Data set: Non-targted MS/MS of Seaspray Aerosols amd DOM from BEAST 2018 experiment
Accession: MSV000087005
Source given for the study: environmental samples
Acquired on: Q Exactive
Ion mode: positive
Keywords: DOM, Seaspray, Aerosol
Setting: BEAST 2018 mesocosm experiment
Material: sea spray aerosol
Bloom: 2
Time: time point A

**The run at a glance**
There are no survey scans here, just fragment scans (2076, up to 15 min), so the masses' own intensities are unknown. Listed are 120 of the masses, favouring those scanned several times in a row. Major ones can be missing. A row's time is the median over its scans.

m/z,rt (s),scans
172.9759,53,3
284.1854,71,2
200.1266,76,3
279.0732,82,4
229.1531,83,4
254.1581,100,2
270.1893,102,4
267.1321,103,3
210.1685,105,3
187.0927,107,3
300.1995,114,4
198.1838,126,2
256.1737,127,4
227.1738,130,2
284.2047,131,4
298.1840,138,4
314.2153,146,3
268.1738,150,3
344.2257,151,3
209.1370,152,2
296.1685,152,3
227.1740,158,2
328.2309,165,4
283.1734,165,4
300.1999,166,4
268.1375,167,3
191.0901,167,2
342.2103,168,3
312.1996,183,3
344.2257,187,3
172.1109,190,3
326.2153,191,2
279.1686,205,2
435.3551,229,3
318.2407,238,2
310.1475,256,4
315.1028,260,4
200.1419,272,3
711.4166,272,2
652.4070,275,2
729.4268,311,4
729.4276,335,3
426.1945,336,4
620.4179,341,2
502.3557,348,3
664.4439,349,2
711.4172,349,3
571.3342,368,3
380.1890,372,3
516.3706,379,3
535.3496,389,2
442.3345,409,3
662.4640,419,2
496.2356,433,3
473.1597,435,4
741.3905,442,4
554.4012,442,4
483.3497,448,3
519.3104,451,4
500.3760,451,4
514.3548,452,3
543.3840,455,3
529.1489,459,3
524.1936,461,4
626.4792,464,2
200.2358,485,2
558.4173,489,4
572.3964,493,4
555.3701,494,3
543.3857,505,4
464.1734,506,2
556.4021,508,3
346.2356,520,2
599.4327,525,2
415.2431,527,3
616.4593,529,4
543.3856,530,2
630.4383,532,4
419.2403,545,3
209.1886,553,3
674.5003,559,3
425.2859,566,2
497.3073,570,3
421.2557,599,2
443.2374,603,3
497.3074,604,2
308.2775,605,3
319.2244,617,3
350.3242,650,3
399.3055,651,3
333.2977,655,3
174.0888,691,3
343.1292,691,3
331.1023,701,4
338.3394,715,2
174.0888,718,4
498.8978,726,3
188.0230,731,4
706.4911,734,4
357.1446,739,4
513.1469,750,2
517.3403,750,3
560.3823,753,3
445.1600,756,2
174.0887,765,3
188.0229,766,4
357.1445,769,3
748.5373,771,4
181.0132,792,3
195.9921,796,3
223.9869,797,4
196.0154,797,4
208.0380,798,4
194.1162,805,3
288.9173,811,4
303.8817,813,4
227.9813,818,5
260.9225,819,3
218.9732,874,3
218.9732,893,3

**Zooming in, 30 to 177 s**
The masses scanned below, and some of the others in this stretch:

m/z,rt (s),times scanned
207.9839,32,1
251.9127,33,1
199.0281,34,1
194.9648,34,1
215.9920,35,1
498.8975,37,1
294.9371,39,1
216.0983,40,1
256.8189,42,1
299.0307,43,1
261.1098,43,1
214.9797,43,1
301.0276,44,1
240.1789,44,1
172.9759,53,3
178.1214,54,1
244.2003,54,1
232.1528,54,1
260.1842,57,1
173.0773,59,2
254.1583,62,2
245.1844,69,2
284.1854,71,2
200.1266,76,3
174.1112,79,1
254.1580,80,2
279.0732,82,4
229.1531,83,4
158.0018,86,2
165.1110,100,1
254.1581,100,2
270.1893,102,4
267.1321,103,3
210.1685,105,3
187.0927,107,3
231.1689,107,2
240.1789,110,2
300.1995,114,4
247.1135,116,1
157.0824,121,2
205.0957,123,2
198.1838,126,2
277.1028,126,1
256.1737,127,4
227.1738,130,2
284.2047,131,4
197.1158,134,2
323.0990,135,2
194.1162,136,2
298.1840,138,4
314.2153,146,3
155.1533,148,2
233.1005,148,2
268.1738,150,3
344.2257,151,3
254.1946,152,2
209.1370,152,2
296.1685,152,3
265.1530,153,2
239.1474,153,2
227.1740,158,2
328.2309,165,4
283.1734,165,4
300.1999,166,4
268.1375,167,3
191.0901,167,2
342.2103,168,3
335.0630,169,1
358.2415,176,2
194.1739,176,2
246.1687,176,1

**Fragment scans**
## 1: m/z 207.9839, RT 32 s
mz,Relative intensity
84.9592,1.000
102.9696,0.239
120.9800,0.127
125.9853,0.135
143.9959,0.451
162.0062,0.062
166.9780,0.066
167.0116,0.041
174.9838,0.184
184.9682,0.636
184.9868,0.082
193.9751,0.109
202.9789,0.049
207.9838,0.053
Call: Likely inorganic or metal-containing ion.

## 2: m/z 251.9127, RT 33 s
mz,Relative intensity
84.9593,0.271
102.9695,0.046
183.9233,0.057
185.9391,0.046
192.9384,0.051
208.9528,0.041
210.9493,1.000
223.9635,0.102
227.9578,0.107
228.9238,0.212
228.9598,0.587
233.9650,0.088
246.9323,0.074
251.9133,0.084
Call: Likely inorganic or metal-containing ion.

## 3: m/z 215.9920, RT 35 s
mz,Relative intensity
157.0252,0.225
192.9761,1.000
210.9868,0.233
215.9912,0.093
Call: Likely inorganic or metal-containing ion. A better scan would help confirm this.

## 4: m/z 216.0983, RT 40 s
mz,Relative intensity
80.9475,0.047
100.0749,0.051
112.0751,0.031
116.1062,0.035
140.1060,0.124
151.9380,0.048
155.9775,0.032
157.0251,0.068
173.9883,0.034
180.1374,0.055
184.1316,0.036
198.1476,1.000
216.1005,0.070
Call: Best ion formula, uncertain: C11H15NNaO2+. Another ion of the same compound would help confirm this.

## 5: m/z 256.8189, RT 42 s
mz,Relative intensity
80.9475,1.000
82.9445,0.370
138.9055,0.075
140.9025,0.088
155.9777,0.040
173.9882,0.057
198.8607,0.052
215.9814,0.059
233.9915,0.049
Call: Likely inorganic or metal-containing ion.

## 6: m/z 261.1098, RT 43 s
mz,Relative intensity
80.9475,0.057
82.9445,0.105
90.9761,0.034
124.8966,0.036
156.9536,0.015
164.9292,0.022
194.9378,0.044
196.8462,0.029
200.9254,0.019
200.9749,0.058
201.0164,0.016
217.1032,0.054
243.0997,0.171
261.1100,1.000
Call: Losses from the precursor: H2O to 243.0997. No formula scored well. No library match.

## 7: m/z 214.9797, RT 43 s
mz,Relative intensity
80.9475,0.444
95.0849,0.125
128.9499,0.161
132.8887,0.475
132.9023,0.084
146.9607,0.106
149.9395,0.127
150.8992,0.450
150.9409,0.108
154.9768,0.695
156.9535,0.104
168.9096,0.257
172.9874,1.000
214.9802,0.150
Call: Likely inorganic or metal-containing ion.

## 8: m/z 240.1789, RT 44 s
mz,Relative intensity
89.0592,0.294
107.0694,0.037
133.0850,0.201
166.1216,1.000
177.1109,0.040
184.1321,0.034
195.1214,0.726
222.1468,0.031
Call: Ion formula C10H26NO5+; adduct and structure open. A better scan would help confirm this.

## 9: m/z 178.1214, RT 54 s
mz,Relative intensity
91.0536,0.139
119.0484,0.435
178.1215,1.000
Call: Ion formula C11H16NO+; adduct and structure open.
Peaks:
- 178.1215: C11H16NO+ precursor
- 119.0484: C8H7O+ loss of C3H9N
- 91.0536: C7H7+ loss of C4H9NO
Structure candidates for C11H16NO [M]+, most likely first:
- trimethyl(phenacyl)azanium, C[N+](C)(C)CC(=O)c1ccccc1, p=0.15
- (2-formylphenyl)methyl-trimethylazanium, C[N+](C)(C)Cc1ccccc1C=O, p=0.05
- something else, p=0.80

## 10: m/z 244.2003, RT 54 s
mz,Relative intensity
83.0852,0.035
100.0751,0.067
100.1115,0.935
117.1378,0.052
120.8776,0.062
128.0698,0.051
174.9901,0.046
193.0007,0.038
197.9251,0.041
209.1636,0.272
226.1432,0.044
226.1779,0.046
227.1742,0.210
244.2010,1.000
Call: C12H26N3O2+; most likely C12H25N3O2 as [M+H]+. No structure assigned.
Peaks:
- 244.2010: C12H26N3O2+ precursor
- 227.1742: C12H23N2O2+ loss of NH3
- 209.1636: C12H21N2O+ loss of H2O + NH3
- 128.0698: C6H10NO2+ loss of C6H16N2
- 117.1378: C6H17N2+ loss of C6H9NO2
- 100.1115: C6H14N+ loss of C6H12N2O2
- 100.0751: C5H10NO+ loss of C7H16N2O
Structure candidates for C12H25N3O2 [M+H]+, most likely first:
- N'-(6-aminohexyl)hexanediamide, NCCCCCCNC(=O)CCCCC(N)=O, p=0.36
- something else, p=0.64

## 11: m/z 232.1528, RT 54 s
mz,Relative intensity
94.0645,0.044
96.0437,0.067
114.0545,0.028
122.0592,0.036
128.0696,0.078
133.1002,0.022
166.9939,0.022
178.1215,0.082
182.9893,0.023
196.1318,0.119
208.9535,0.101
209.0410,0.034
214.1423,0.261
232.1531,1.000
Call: Ion formula C11H22NO4+; adduct and structure open.
Peaks:
- 232.1531: C11H22NO4+ precursor
- 214.1423: C11H20NO3+ loss of H2O
- 196.1318: C11H18NO2+ loss of 2 H2O
- 178.1215: C11H16NO+ loss of 3 H2O
- 133.1002: C10H13+
- 128.0696: C6H10NO2+ loss of C5H12O2
- 122.0592: C7H8NO+
- 114.0545: C5H8NO2+ loss of C6H14O2
- 96.0437: C5H6NO+
- 94.0645: C6H8N+

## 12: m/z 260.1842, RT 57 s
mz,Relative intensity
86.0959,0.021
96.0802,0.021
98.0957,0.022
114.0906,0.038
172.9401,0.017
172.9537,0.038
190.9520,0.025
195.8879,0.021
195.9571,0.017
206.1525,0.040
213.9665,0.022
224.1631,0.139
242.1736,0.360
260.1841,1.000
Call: Ion formula C13H26NO4+; adduct and structure open.
Peaks:
- 260.1841: C13H26NO4+ precursor
- 242.1736: C13H24NO3+ loss of H2O
- 224.1631: C13H22NO2+ loss of 2 H2O
- 206.1525: C13H20NO+ loss of 3 H2O
- 114.0906: C6H12NO+ loss of C7H14O3
- 98.0957: C6H12N+ loss of C7H14O4
- 96.0802: C6H10N+ loss of C7H16O4
- 86.0959: C5H12N+ loss of C8H14O4

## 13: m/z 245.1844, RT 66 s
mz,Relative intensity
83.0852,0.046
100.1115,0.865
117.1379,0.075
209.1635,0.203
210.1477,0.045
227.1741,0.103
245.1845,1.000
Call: C12H25N2O3+; most likely C12H24N2O3 as [M+H]+. No structure assigned.
Peaks:
- 245.1845: C12H25N2O3+ precursor
- 227.1741: C12H23N2O2+ loss of H2O
- 210.1477: C12H20NO2+ loss of H2O + NH3
- 209.1635: C12H21N2O+ loss of 2 H2O
- 117.1379: C6H17N2+ loss of C6H8O3
- 100.1115: C6H14N+ loss of C6H11NO3
- 83.0852: C6H11+ loss of C6H14N2O3
Structure candidates for C12H24N2O3 [M+H]+, most likely first:
- 6-(6-aminohexylamino)-6-oxohexanoic acid, NCCCCCCNC(=O)CCCCC(=O)O (in silico), p=0.22
- something else, p=0.78

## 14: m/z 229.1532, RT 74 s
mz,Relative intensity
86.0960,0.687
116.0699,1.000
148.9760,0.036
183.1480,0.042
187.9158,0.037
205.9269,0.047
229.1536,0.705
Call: C11H21N2O3+; most likely C11H20N2O3 as [M+H]+. No structure assigned. Likely class: Carboxylic acids and derivatives.
Peaks:
- 229.1536: C11H21N2O3+ precursor
- 183.1480: C10H19N2O+ loss of CH2O2
- 116.0699: C5H10NO2+ loss of C6H11NO
- 86.0960: C5H12N+ loss of C6H9NO3
Structure candidates for C11H20N2O3 [M+H]+, most likely first:
- Leucylproline, CC(C)CC(N)C(=O)N1CCCC1C(=O)O, p=0.36
- H-Ile-Pro-OH, CCC(C)C(N)C(=O)N1CCCC1C(=O)O, p=0.15
- something else, p=0.49

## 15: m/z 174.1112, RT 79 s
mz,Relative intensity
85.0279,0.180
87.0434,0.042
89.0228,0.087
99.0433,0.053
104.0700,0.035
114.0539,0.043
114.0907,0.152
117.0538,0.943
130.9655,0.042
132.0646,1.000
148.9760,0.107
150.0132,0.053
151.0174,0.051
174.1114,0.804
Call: C8H16NO3+; most likely C8H15NO3 as [M+H]+. No structure assigned.
Peaks:
- 174.1114: C8H16NO3+ precursor
- 132.0646: C5H10NO3+ loss of C3H6
- 117.0538: C5H9O3+ loss of C3H7N
- 114.0907: C6H12NO+ loss of C2H4O2
- 114.0539: C5H8NO2+ loss of C3H8O
- 99.0433: C5H7O2+ loss of C3H9NO
- 89.0228: C3H5O3+ loss of C5H11N
- 87.0434: C4H7O2+ loss of C4H9NO
- 85.0279: C4H5O2+ loss of C4H11NO

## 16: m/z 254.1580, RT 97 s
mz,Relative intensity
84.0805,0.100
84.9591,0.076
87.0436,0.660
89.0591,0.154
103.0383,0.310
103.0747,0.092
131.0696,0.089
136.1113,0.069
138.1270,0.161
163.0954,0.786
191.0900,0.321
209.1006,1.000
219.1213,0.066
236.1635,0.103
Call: C10H24NO6+; most likely C10H20O6 as [M+NH4]+. No structure assigned.
Peaks:
- 219.1213: C10H19O5+ loss of H2O + NH3
- 209.1006: C8H17O6+ loss of C2H7N
- 191.0900: C8H15O5+
- 163.0954: C7H15O4+ loss of C3H9NO2
- 131.0696: C6H11O3+
- 103.0747: C5H11O2+ loss of C5H13NO4
- 103.0383: C4H7O3+
- 89.0591: C4H9O2+ loss of C6H15NO4
- 87.0436: C4H7O2+
Structure candidates for C10H20O6 [M+NH4]+, most likely first:
- ethyl 2-[2-[2-(2-hydroxyethoxy)ethoxy]ethoxy]acetate, CCOC(=O)COCCOCCOCCO, p=0.23
- something else, p=0.77

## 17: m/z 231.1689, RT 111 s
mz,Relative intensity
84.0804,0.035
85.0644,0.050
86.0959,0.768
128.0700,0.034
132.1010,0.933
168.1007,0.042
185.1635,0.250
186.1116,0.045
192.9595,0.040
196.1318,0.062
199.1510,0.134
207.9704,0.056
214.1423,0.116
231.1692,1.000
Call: C11H23N2O3+; most likely C11H22N2O3 as [M+H]+. No structure assigned. Likely class: Carboxylic acids and derivatives.
Peaks:
- 231.1692: C11H23N2O3+ precursor
- 214.1423: C11H20NO3+ loss of NH3
- 196.1318: C11H18NO2+ loss of H2O + NH3
- 186.1116: C9H16NO3+ loss of C2H7N
- 185.1635: C10H21N2O+ loss of CH2O2
- 168.1007: C9H14NO2+
- 132.1010: C6H14NO2+ loss of C5H9NO
- 86.0959: C5H12N+ loss of C6H11NO3
- 85.0644: C5H9O+ loss of C6H14N2O2

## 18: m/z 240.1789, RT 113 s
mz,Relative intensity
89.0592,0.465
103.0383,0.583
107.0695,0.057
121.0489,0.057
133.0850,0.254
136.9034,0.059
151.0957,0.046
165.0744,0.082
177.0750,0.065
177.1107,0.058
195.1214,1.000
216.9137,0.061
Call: C10H26NO5+; most likely C10H22O5 as [M+NH4]+. No structure assigned. Likely class: Organooxygen compounds.
Peaks:
- 195.1214: C8H19O5+ loss of C2H7N
- 177.1107: C8H17O4+
- 151.0957: C6H15O4+ loss of C4H11NO
- 121.0489: C4H9O4+
- 107.0695: C4H11O3+ loss of C6H15NO2
- 103.0383: C4H7O3+
- 89.0592: C4H9O2+
Structure candidates for C10H22O5 [M+NH4]+, most likely first:
- 3,6,9,12-Tetraoxatetradecan-1-ol, CCOCCOCCOCCOCCO, p=0.42
- something else, p=0.58

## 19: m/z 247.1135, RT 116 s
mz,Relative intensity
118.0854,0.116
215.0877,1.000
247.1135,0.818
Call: Ion formula C9H20NaO6+; adduct and structure open.
Peaks:
- 247.1135: C9H20NaO6+ precursor
- 215.0877: C8H16NaO5+ loss of CH4O

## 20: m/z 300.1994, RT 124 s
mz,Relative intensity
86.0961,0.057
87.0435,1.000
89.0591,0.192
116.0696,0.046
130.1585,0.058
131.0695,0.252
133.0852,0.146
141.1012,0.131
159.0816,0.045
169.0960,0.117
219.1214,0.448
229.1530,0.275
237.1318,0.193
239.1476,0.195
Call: C12H30NO7+; most likely C12H26O7 as [M+NH4]+. No structure assigned. Likely class: Organooxygen compounds.
Peaks:
- 239.1476: C10H23O6+ loss of C2H7NO
- 237.1318: C10H21O6+
- 219.1214: C10H19O5+
- 133.0852: C6H13O3+
- 131.0695: C6H11O3+
- 89.0591: C4H9O2+
- 87.0435: C4H7O2+
Structure candidates for C12H26O7 [M+NH4]+, most likely first:
- Hexaethylene glycol, OCCOCCOCCOCCOCCOCCO, p=0.29
- something else, p=0.71

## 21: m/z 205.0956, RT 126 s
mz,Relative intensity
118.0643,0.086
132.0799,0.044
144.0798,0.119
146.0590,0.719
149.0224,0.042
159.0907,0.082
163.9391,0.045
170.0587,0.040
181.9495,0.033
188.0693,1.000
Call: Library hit: Tryptophan; C11H12N2O2; [M+H]+; NC(Cc1c[nH]c2ccccc12)C(=O)O. Could also be O=C(O)CNCc1c[nH]c2ccccc12. (Indoles and derivatives).
Peaks:
- 188.0693: C11H10NO2+ loss of NH3
- 170.0587: C11H8NO+ loss of H2O + NH3
- 159.0907: C10H11N2+ loss of CH2O2
- 146.0590: C9H8NO+ loss of C2H5NO
- 144.0798: C10H10N+ loss of CH3NO2
- 132.0799: C9H10N+ loss of C2H3NO2
- 118.0643: C8H8N+ loss of C3H5NO2

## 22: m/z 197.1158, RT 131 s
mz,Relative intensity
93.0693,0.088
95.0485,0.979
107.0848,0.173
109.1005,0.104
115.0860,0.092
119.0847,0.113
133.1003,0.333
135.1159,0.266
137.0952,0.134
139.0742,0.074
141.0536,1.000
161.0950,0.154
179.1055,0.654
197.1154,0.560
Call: C11H17O3+; most likely C11H16O3 as [M+H]+. No structure assigned.
Peaks:
- 197.1154: C11H17O3+ precursor
- 179.1055: C11H15O2+ loss of H2O
- 161.0950: C11H13O+ loss of 2 H2O
- 141.0536: C7H9O3+ loss of C4H8
- 139.0742: C8H11O2+ loss of C3H6O
- 137.0952: C9H13O+ loss of C2H4O2
- 135.1159: C10H15+ loss of CH2O3
- 133.1003: C10H13+ loss of CH2O2 + H2O
- 119.0847: C9H11+ loss of C2H6O3
- 109.1005: C8H13+ loss of C3H4O3
- 107.0848: C8H11+ loss of C3H6O3
- 95.0485: C6H7O+ loss of C5H10O2
- 93.0693: C7H9+ loss of C4H8O3
Structure candidates for C11H16O3 [M+H]+, most likely first:
- Loliolide, CC1(C)CC(O)CC2(C)OC(=O)C=C12, p=0.11
- something else, p=0.89

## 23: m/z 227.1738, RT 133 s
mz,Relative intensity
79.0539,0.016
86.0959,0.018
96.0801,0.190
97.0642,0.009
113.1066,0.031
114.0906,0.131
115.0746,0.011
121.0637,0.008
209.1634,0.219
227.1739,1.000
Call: Ion formula C12H23N2O2+; adduct and structure open.
Peaks:
- 227.1739: C12H23N2O2+ precursor
- 209.1634: C12H21N2O+ loss of H2O
- 115.0746: C6H11O2+ loss of C6H12N2
- 114.0906: C6H12NO+ loss of C6H11NO
- 113.1066: C6H13N2+ loss of C6H10O2
- 97.0642: C6H9O+ loss of C6H14N2O
- 96.0801: C6H10N+ loss of C6H13NO2
- 86.0959: C5H12N+ loss of C7H11NO2
- 79.0539: C6H7+ loss of C6H16N2O2

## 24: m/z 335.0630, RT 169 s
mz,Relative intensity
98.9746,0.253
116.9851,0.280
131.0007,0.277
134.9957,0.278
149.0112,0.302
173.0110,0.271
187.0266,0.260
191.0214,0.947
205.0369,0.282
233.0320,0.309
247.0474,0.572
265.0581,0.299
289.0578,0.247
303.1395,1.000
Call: Likely metal adduct ion.

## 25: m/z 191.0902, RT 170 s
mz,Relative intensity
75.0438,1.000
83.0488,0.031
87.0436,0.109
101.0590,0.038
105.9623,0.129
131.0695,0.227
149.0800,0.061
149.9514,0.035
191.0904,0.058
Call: Ion formula C8H15O5+; adduct and structure open. May be an in-source fragment.
Peaks:
- 191.0904: C8H15O5+ precursor
- 149.0800: C6H13O4+ loss of C2H2O
- 131.0695: C6H11O3+ loss of C2H4O2
- 87.0436: C4H7O2+ loss of C4H8O3
- 75.0438: C3H7O2+ loss of C5H8O3

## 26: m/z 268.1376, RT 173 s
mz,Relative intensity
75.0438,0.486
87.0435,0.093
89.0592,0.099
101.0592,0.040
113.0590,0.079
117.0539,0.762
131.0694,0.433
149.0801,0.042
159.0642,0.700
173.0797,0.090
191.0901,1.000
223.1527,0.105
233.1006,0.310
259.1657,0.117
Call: C10H22NO7+; most likely C10H18O7 as [M+NH4]+. No structure assigned.
Peaks:
- 233.1006: C10H17O6+ loss of H2O + NH3
- 191.0901: C8H15O5+ loss of C2H7NO2
- 173.0797: C8H13O4+
- 159.0642: C7H11O4+
- 149.0801: C6H13O4+ loss of C4H9NO3
- 131.0694: C6H11O3+ loss of C4H11NO4
- 117.0539: C5H9O3+ loss of C5H13NO4
- 113.0590: C6H9O2+
- 89.0592: C4H9O2+ loss of C6H13NO5
- 87.0435: C4H7O2+ loss of C6H15NO5
- 75.0438: C3H7O2+ loss of C7H15NO5
Structure candidates for C10H18O7 [M+NH4]+, most likely first:
- CC(=O)OCC(CO)OC(CO)COC(C)=O, p=0.16
- [2-acetyloxy-3-(2,3-dihydroxypropoxy)propyl] acetate, CC(=O)OCC(COCC(O)CO)OC(C)=O, p=0.09
- [3-(3-acetyloxy-2-hydroxypropoxy)-2-hydroxypropyl] acetate, CC(=O)OCC(O)COCC(O)COC(C)=O, p=0.05
- CC(=O)OCC(COC(CO)CO)OC(C)=O (in silico), p=0.04
- [3-(2-acetyloxy-3-hydroxypropoxy)-2-hydroxypropyl] acetate, CC(=O)OCC(O)COCC(CO)OC(C)=O, p=0.04
- something else, p=0.62

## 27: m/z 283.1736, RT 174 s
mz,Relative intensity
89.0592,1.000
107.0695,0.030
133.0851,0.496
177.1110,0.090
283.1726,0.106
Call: C12H26O7, seen as [M+H]+. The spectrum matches Hexaethylene glycol, OCCOCCOCCOCCOCCOCCO (MSI level 2). Belongs to Organic oxygen compounds > Organooxygen compounds.
Peaks:
- 283.1726: C12H27O7+ precursor
- 177.1110: C8H17O4+ from *CCOCCOCCOCCO
- 133.0851: C6H13O3+ from *CCOCCOCCO
- 89.0592: C4H9O2+ from *CCOCCO

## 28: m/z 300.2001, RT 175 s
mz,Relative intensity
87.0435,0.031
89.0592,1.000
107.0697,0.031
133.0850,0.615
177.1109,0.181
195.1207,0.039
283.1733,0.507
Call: Comes out with scan 27, and the two masses fit one molecule, C12H26O7, as [M+H]+ there and [M+NH4]+ here. Hexaethylene glycol, OCCOCCOCCOCCOCCOCCO; C12H26O7, [M+NH4]+. No standard was run. Likely class: Organooxygen compounds.
Peaks:
- 283.1733: C12H27O7+ loss of NH3
- 133.0850: C6H13O3+ from *CCOCCOCCO
- 89.0592: C4H9O2+ from *CCOCCO
Structure candidates for C12H26O7 [M+NH4]+, most likely first:
- Hexaethylene glycol, OCCOCCOCCOCCOCCOCCO, p=0.95
- something else, p=0.05

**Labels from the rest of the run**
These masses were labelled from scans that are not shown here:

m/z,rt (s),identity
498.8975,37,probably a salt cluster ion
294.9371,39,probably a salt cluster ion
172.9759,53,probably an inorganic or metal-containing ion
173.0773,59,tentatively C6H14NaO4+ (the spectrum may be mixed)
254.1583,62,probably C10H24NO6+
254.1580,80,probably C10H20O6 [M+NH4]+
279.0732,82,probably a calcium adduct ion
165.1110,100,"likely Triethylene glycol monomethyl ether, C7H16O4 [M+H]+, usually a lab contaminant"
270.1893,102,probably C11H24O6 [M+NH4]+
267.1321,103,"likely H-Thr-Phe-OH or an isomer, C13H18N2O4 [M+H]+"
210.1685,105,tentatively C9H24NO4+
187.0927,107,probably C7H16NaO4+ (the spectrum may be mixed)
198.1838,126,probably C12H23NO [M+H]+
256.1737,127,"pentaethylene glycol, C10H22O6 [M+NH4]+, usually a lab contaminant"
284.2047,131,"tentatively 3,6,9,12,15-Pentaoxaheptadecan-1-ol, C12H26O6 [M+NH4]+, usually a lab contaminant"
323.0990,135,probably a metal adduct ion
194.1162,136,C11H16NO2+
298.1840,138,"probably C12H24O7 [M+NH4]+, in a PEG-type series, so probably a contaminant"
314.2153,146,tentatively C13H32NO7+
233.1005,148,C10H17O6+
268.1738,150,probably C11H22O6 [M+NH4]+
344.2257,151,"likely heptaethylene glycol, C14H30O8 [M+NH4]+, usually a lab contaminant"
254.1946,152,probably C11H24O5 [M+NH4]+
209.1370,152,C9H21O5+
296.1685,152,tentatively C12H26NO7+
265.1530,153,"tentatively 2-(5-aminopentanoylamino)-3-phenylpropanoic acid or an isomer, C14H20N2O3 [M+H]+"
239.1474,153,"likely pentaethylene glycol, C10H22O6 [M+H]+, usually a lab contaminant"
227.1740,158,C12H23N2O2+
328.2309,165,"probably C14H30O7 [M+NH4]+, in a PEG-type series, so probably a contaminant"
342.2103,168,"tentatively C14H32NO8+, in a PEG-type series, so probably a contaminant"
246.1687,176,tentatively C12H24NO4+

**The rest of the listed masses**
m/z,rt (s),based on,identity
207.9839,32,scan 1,probably an inorganic or metal-containing ion
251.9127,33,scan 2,probably an inorganic or metal-containing ion
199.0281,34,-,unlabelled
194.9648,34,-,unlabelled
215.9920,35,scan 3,probably an inorganic or metal-containing ion
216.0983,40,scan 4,tentatively C11H15NNaO2+
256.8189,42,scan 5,probably an inorganic or metal-containing ion
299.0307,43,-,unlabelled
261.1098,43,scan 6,unlabelled
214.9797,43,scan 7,probably an inorganic or metal-containing ion
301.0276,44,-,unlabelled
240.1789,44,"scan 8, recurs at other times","probably C10H26NO5+ (perhaps background, or a peak's tail)"
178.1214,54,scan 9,C11H16NO+
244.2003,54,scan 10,probably C12H25N3O2 [M+H]+
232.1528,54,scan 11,C11H22NO4+
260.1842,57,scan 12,C13H26NO4+
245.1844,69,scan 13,probably C12H24N2O3 [M+H]+
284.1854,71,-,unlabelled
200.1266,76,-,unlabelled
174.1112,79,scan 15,probably C8H15NO3 [M+H]+
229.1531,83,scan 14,probably C11H20N2O3 [M+H]+
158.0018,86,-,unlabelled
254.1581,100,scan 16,probably C10H20O6 [M+NH4]+
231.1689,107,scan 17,probably C11H22N2O3 [M+H]+
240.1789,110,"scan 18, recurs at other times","probably C10H22O5 [M+NH4]+ (perhaps background, or a peak's tail)"
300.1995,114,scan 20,"probably C12H26O7 [M+NH4]+, in a PEG-type series, so probably a contaminant"
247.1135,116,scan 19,C9H20NaO6+
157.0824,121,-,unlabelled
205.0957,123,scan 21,"putatively Tryptophan or an isomer, C11H12N2O2 [M+H]+"
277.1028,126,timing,"probably [M+K]+ of the molecule that gives 256.1737 (pentaethylene glycol), usually a lab contaminant"
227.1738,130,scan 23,C12H23N2O2+
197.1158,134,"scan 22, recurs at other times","probably C11H16O3 [M+H]+ (perhaps background, or a peak's tail)"
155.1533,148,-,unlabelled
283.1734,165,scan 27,"putatively Hexaethylene glycol, C12H26O7 [M+H]+, usually a lab contaminant"
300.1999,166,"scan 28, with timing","probably [M+NH4]+ of the molecule that gives 283.1734 (putatively Hexaethylene glycol), usually a lab contaminant"
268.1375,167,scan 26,probably C10H18O7 [M+NH4]+
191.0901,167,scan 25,C8H15O5+
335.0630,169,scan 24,probably a metal adduct ion
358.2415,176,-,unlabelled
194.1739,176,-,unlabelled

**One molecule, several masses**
- At 127 s, 2 masses probably come from one molecule, pentaethylene glycol (C10H22O6), usually a lab contaminant: 256.1737 [M+NH4]+ and 277.1028 [M+K]+.
- At 165 s, 2 masses probably come from one molecule, putatively Hexaethylene glycol (C12H26O7), usually a lab contaminant: 283.1734 [M+H]+ and 300.1999 [M+NH4]+.